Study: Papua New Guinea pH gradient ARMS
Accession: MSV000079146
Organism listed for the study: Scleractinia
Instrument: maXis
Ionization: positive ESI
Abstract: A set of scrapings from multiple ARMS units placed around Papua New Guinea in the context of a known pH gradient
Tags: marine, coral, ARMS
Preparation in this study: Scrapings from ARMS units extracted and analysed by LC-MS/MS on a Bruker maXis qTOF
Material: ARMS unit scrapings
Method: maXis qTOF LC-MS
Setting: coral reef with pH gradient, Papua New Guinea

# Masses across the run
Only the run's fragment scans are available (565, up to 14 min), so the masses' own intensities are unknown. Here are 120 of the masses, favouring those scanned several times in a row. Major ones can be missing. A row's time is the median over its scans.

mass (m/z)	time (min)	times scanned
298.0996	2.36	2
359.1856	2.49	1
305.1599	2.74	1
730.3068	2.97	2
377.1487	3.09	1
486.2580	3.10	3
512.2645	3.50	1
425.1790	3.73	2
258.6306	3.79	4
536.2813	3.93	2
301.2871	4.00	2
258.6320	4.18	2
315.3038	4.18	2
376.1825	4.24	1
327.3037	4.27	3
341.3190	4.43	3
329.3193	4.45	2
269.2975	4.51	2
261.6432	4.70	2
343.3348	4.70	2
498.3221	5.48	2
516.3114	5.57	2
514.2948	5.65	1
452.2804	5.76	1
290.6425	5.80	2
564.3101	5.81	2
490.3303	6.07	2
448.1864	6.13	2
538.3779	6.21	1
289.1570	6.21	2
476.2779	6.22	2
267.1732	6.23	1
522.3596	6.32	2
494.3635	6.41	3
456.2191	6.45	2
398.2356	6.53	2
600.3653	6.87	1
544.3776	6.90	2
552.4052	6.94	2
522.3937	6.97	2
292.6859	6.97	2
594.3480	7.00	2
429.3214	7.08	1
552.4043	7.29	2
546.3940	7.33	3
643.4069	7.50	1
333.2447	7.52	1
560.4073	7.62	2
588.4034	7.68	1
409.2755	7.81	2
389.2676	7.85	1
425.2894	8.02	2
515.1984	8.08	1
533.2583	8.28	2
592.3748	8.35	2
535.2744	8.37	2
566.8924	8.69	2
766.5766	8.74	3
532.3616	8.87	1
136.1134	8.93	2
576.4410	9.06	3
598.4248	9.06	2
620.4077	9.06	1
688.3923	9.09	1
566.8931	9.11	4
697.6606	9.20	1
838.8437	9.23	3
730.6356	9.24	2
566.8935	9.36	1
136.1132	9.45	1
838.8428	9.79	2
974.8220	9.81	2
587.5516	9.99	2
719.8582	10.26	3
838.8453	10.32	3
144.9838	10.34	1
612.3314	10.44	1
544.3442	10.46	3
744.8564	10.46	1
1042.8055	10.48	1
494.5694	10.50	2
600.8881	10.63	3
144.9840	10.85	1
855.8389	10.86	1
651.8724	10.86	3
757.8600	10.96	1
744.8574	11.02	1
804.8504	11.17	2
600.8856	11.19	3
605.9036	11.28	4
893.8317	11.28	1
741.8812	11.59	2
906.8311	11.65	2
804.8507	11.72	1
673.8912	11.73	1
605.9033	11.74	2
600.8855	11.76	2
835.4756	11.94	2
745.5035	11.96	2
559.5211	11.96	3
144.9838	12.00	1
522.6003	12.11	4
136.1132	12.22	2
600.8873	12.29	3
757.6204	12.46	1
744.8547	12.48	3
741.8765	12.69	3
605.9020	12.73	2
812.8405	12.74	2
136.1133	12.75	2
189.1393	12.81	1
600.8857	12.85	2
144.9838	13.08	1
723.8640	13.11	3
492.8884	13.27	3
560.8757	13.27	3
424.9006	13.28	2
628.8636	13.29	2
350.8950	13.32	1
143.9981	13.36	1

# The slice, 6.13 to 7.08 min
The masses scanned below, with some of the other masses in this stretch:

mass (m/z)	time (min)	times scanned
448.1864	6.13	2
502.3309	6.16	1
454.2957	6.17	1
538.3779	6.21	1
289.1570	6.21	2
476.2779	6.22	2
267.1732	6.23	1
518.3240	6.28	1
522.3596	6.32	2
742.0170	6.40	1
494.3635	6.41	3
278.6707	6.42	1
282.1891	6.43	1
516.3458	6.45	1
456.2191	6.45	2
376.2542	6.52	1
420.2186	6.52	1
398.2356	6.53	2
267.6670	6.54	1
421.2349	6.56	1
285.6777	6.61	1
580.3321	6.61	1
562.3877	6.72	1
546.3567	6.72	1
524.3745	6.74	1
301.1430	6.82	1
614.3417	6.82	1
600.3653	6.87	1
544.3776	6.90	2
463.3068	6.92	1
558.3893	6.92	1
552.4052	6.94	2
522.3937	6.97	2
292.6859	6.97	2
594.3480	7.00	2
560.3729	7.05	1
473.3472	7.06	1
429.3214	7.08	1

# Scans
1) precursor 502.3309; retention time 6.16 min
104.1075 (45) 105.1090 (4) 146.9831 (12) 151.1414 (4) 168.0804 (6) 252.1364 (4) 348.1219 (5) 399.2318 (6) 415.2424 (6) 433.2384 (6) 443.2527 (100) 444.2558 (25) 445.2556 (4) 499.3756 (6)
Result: C24H50NNaO6P+; most likely C24H50NO6P as [M+Na]+. No structure assigned. Confidence 0.89. Class: Glycerophospholipids.
Peak assignments:
- 104.1075 C5H14NO+
- 168.0804 C12H10N+
- 443.2527 C21H41NaO6P+

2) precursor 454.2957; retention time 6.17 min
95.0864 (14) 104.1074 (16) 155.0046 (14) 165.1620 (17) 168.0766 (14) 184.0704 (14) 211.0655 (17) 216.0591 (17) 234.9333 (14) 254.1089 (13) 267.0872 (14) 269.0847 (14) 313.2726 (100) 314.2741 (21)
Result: Ion formula C21H45NO7P+; adduct and structure open. Confidence 0.94. Class: Glycerophospholipids. A better scan would help confirm this.
Peak assignments:
- 95.0864 C7H11+
- 104.1074 C5H14NO+
- 165.1620 C12H21+
- 168.0766 C5H15NO3P+
- 313.2726 C19H37O3+

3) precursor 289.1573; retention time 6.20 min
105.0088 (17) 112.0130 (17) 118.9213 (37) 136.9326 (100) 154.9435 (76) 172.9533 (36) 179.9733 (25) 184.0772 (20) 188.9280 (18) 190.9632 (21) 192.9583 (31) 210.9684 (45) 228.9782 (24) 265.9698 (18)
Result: Best ion formula, uncertain: C12H27NaO4P+. Another ion of the same compound would help confirm this. Some main peaks are unassigned, so the spectrum may be mixed.

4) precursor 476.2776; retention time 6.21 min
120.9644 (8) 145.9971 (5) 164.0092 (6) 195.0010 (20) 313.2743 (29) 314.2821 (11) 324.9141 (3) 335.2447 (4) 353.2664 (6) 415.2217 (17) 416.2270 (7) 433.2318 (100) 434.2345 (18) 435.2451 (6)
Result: A weak lead: LPE 16:0, C21H44NO7P, [M+Na]+. Confidence 0.59.
Peak assignments:
- 145.9971 C2H6NNaO3P+
- 313.2743 C19H37O3+
- 353.2664 C19H38NaO4+
- 415.2217 C19H37NaO6P+
- 433.2318 C19H39NaO7P+

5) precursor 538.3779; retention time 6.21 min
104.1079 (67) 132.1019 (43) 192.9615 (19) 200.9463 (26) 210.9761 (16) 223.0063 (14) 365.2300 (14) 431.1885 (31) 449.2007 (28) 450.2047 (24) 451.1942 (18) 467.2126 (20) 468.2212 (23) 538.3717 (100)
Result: Best ion formula, uncertain: C30H52NO7+. A better scan would help confirm this. Some main peaks are unassigned, so the spectrum may be mixed.

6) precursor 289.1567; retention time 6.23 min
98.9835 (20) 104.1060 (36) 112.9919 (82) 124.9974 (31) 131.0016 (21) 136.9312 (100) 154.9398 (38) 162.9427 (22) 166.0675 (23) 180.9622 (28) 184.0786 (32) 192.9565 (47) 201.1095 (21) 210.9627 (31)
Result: Best ion formula, uncertain: C12H27NaO4P+. Another ion of the same compound would help confirm this. Some main peaks are unassigned, so the spectrum may be mixed.

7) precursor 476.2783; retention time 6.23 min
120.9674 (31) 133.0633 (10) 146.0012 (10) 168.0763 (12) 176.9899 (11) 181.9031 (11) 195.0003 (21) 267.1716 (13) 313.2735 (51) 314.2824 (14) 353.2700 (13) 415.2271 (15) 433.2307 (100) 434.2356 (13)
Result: A weak lead: LPE 16:0, C21H44NO7P, [M+Na]+. Confidence 0.64.
Peak assignments:
- 120.9674 C2H2O4P+
- 146.0012 C4H5NO3P+
- 267.1716 C12H28O4P+
- 313.2735 C19H37O3+
- 433.2307 C19H39NaO7P+

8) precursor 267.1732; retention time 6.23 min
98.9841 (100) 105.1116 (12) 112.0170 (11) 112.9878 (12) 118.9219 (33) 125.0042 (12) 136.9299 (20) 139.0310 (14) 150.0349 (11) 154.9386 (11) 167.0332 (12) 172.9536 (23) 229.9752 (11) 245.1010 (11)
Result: Best ion formula, uncertain: C12H28O4P+. A better scan would help confirm this. Some main peaks are unassigned, so the spectrum may be mixed.

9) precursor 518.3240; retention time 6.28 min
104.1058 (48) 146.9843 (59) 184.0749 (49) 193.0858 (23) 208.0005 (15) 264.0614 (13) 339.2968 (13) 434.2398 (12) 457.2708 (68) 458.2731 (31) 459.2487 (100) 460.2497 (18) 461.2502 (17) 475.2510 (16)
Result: A weak lead: LPC 16:0, C24H50NO7P, [M+Na]+. Confidence 0.65.
Peak assignments:
- 104.1058 C5H14NO+
- 146.9843 C4H4O4P+
- 193.0858 C11H13O3+
- 457.2708 C22H43NaO6P+
- 459.2487 C21H41NaO7P+

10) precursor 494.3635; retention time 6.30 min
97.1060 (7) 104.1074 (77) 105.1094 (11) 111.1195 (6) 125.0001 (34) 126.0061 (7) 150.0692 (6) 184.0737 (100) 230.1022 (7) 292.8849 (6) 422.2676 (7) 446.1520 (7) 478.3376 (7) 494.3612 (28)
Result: A weak lead: LPC O-17:1, C25H52NO6P, [M+H]+. Confidence 0.58.
Peak assignments:
- 104.1074 C5H14NO+
- 125.0001 C2H6O4P+
- 422.2676 C20H41NO6P+
- 494.3612 C25H53NO6P+ precursor

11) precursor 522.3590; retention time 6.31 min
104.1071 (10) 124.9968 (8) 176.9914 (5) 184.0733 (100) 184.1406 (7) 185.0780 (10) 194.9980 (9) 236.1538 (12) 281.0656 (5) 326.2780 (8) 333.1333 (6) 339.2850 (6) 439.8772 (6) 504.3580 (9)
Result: Best ion formula, uncertain: C26H53NO7P+. Confidence 0.83. Class: Glycerophospholipids.
Peak assignments:
- 104.1071 C5H14NO+
- 339.2850 C21H39O3+

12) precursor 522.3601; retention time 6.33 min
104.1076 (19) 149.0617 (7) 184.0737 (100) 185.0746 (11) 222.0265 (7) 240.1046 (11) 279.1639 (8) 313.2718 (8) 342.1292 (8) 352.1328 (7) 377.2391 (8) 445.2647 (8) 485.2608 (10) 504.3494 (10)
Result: Best ion formula, uncertain: C26H53NO7P+. Confidence 0.75. Class: Glycerophospholipids.
Peak assignments:
- 104.1076 C5H14NO+
- 313.2718 C19H37O3+
- 445.2647 C23H42O6P+
- 504.3494 C26H51NO6P+

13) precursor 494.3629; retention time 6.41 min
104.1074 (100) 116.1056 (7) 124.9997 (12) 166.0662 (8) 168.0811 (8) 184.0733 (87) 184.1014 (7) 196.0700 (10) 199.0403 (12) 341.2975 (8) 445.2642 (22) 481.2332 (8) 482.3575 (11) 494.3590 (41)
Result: A weak lead: LPC O-17:1, C25H52NO6P, [M+H]+. A better scan would help confirm this. Confidence 0.63.
Peak assignments:
- 104.1074 C5H14NO+
- 116.1056 C6H14NO+
- 124.9997 C2H6O4P+
- 168.0811 C12H10N+
- 494.3590 C25H53NO6P+ precursor

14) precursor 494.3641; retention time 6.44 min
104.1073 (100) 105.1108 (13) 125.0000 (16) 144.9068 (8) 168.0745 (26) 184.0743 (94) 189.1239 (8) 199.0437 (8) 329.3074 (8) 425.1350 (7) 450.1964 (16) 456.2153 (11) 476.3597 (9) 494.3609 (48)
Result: Probably LPC O-17:1, C25H52NO6P, as [M+H]+.

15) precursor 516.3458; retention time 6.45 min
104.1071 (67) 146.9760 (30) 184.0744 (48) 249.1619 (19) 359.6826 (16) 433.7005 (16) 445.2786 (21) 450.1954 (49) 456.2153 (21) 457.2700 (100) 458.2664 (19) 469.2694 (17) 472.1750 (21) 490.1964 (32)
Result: Comes out with scan 14, and the two masses fit one molecule, C25H52NO6P, as [M+H]+ there and [M+Na]+ here. So this ion is probably C25H52NNaO6P+.

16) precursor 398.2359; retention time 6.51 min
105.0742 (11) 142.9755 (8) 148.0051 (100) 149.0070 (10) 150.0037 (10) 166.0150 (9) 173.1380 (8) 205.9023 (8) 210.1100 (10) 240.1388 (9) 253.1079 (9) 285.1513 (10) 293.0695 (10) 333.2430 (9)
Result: A weak lead: FA 17:1 amide of taurine, C19H37NO4S, [M+Na]+. Another ion of the same compound would help confirm this. Confidence 0.69.
Peak assignments:
- 105.0742 C5H13S+
- 142.9755 C3H4NaO3S+
- 166.0150 C4H8NO4S+

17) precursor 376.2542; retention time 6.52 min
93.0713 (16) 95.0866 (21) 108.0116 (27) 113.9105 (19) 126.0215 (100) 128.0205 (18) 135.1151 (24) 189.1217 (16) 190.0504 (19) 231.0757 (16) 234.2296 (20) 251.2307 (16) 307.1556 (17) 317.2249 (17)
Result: Appears at about the same time as scan 16, and together they fit one molecule, C19H37NO4S, as [M+Na]+ there and [M+H]+ here. Probably FA 17:1 amide of taurine, C19H37NO4S, as [M+H]+.

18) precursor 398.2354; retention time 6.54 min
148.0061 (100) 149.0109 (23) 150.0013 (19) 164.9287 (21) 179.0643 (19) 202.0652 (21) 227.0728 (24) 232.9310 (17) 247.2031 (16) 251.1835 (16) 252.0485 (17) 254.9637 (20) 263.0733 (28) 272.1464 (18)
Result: Appears at about the same time as scan 17, and together they fit one molecule, C19H37NO4S, as [M+H]+ there and [M+Na]+ here. That would make the ion C19H37NNaO4S+.

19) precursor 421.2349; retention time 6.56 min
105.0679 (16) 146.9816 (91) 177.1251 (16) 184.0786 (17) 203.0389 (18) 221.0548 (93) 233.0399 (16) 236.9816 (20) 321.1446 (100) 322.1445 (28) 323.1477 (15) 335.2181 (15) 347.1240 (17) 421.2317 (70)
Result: Tentatively Tri(butoxyethyl)phosphate, CCCCOCCOP(=O)(OCCOCCCC)OCCOCCCC (C18H39O7P, [M+Na]+). Confidence 0.58. Class: Organic phosphoric acids and derivatives.
Structure candidates for C18H39O7P [M+Na]+, most likely first:
- Tri(butoxyethyl)phosphate, CCCCOCCOP(=O)(OCCOCCCC)OCCOCCCC 0.64
- something else 0.36
Peak assignments:
- 146.9816 C2H5NaO4P+
- 321.1446 C12H27NaO6P+
- 421.2317 C18H39NaO7P+ precursor

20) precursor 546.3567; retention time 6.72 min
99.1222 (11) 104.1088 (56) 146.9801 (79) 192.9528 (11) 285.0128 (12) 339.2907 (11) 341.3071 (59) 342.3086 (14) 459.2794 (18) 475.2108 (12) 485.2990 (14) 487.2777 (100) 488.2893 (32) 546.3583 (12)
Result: Probably LPC 18:0, C26H54NO7P, as [M+Na]+. Another ion of the same compound would help confirm this. Confidence 0.76.
Peak assignments:
- 146.9801 C2H5NaO4P+
- 339.2907 C21H39O3+
- 459.2794 C22H45NaO6P+
- 485.2990 C24H47NaO6P+
- 487.2777 C23H45NaO7P+

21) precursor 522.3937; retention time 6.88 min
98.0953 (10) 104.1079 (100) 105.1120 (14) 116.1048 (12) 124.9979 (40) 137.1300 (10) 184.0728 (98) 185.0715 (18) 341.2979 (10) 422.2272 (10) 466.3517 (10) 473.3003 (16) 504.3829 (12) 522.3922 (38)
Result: A weak lead: LPC O-19:1, C27H56NO6P, [M+H]+. Confidence 0.58.
Peak assignments:
- 98.0953 C6H12N+
- 104.1079 C5H14NO+
- 116.1048 C6H14NO+
- 124.9979 C2H6O4P+
- 184.0728 C5H15NO4P+
- 504.3829 C27H55NO5P+
- 522.3922 C27H57NO6P+ precursor

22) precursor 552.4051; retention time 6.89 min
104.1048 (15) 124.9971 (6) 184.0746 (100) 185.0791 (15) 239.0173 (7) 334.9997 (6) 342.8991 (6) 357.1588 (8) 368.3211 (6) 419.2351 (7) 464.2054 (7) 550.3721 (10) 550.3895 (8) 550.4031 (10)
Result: A weak lead: PC O-20:0, C28H58NO7P, [M+H]+. Confidence 0.58.

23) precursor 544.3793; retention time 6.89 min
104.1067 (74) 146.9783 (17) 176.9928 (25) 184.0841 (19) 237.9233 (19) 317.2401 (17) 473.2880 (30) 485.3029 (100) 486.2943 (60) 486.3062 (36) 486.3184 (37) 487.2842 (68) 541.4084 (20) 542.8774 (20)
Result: Elutes with scan 21, and the two masses fit one molecule, C27H56NO6P, as [M+H]+ there and [M+Na]+ here. The ion is then C27H56NNaO6P+.
Peak assignments:
- 104.1067 C5H14NO+
- 485.3029 C24H47NaO6P+
- 486.2943 C23H46NNaO6P+

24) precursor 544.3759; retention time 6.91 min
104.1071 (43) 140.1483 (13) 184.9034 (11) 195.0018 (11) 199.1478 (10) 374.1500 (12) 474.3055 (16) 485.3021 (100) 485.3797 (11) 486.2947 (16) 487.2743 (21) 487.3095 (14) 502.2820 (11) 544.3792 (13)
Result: Appears at about the same time as scan 21, and the two masses fit one molecule, C27H56NO6P, as [M+H]+ there and [M+Na]+ here. The ion is then C27H56NNaO6P+.
Peak assignments:
- 104.1071 C5H14NO+
- 195.0018 C3H9NaO6P+
- 199.1478 C15H19+
- 485.3021 C24H47NaO6P+
- 486.2947 C23H46NNaO6P+
- 487.3095 C24H49NaO6P+

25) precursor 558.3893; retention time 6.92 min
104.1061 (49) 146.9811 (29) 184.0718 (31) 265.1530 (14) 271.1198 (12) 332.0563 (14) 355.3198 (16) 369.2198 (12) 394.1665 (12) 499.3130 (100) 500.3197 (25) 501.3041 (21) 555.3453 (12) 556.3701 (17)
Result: A weak lead: LPC O-20:1, C28H58NO6P, [M+Na]+. Confidence 0.58.
Peak assignments:
- 104.1061 C5H14NO+
- 146.9811 C2H5NaO4P+
- 355.3198 C22H43O3+
- 499.3130 C25H49NaO6P+

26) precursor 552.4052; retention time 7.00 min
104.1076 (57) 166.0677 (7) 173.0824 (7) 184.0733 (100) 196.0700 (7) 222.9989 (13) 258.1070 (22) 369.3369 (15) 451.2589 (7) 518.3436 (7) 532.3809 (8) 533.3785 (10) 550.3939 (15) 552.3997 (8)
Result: C28H59NO7P+; most likely C28H58NO7P as [M+H]+. No structure assigned. Confidence 0.80. Class: Glycerophospholipids.
Peak assignments:
- 104.1076 C5H14NO+
- 258.1070 C8H21NO6P+
- 369.3369 C23H45O3+
- 552.3997 C28H59NO7P+ precursor

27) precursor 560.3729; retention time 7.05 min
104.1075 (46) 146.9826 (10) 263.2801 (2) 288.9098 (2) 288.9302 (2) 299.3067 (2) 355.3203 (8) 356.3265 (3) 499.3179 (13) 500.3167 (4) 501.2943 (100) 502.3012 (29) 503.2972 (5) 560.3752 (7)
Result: A weak lead: LPC 19:0, C27H56NO7P, [M+Na]+. A better scan would help confirm this. Confidence 0.51.
Peak assignments:
- 104.1075 C5H14NO+
- 355.3203 C22H43O3+
- 499.3179 C25H49NaO6P+
- 501.2943 C24H47NaO7P+

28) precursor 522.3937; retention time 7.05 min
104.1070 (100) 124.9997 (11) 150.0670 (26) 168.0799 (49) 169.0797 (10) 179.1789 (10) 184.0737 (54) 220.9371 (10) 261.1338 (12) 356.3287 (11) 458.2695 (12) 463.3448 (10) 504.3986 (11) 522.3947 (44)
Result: Best ion formula, uncertain: C27H57NO6P+. Confidence 0.59.
Structure candidates for C27H56NO6P [M+H]+, most likely first:
- CCCCCCCCCCCCCCCCCCC(COP(=O)([O-])OCC[N+](C)(C)C)OC(C)=O 0.14
- PC(O-18:1(9Z)/O-1:0), CCCCCCCCC=CCCCCCCCCOCC(COP(=O)([O-])OCC[N+](C)(C)C)OC 0.05
- something else 0.81
Peak assignments:
- 104.1070 C5H14NO+
- 124.9997 C2H6O4P+
- 168.0799 C12H10N+
- 179.1789 C13H23+
- 356.3287 C25H42N+
- 522.3947 C27H57NO6P+ precursor

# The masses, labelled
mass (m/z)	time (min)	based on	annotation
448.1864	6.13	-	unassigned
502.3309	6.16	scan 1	probably C24H50NO6P [M+Na]+
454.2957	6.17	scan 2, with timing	probably [M+H]+ of the molecule that gives 476.2779 (tentatively LPE 16:0)
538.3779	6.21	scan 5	tentatively C30H52NO7+ (the spectrum may be mixed)
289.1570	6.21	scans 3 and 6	tentatively C12H27NaO4P+ (the spectrum may be mixed)
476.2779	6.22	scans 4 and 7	tentatively LPE 16:0, C21H44NO7P [M+Na]+
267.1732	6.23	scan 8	tentatively C12H28O4P+ (the spectrum may be mixed)
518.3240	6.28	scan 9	tentatively LPC 16:0, C24H50NO7P [M+Na]+
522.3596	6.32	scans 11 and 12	tentatively C26H53NO7P+
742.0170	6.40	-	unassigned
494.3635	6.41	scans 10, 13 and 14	likely LPC O-17:1, C25H52NO6P [M+H]+
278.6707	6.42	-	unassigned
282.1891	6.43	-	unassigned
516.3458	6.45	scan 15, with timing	probably [M+Na]+ of the molecule that gives 494.3635 (likely LPC O-17:1)
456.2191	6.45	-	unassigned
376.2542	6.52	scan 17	likely FA 17:1 amide of taurine, C19H37NO4S [M+H]+
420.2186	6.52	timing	probably [M+2Na-H]+ of the molecule that gives 376.2542 (likely FA 17:1 amide of taurine)
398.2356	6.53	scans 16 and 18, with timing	probably [M+Na]+ of the molecule that gives 376.2542 (likely FA 17:1 amide of taurine)
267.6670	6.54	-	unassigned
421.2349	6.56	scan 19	tentatively Tri(butoxyethyl)phosphate, C18H39O7P [M+Na]+, usually a lab contaminant
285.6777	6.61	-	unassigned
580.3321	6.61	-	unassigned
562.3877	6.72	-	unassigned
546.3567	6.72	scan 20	likely LPC 18:0, C26H54NO7P [M+Na]+
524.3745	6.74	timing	probably [M+H]+ of the molecule that gives 546.3567 (likely LPC 18:0)
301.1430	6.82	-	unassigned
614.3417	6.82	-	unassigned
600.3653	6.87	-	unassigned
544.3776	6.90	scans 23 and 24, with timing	probably [M+Na]+ of the molecule that gives 522.3937 (tentatively LPC O-19:1)
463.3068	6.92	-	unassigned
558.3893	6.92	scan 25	tentatively LPC O-20:1, C28H58NO6P [M+Na]+
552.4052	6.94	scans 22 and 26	tentatively PC O-20:0, C28H58NO7P [M+H]+
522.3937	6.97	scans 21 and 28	tentatively LPC O-19:1, C27H56NO6P [M+H]+
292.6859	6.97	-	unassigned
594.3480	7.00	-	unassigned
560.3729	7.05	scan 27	tentatively LPC 19:0, C27H56NO7P [M+Na]+
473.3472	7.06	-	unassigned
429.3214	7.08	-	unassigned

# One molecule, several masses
- At 6.22 min, 2 masses probably come from one molecule, tentatively LPE 16:0 (C21H44NO7P): 476.2779 [M+Na]+ and 454.2957 [M+H]+.
- At 6.41 min, 2 masses probably come from one molecule, likely LPC O-17:1 (C25H52NO6P): 494.3635 [M+H]+ and 516.3458 [M+Na]+.
- At 6.52 min, 3 masses probably come from one molecule, likely FA 17:1 amide of taurine (C19H37NO4S): 376.2542 [M+H]+, 398.2356 [M+Na]+ and 420.2186 [M+2Na-H]+.
- At 6.72 min, 2 masses probably come from one molecule, likely LPC 18:0 (C26H54NO7P): 546.3567 [M+Na]+ and 524.3745 [M+H]+.
- At 6.97 min, 2 masses probably come from one molecule, tentatively LPC O-19:1 (C27H56NO6P): 522.3937 [M+H]+ and 544.3776 [M+Na]+.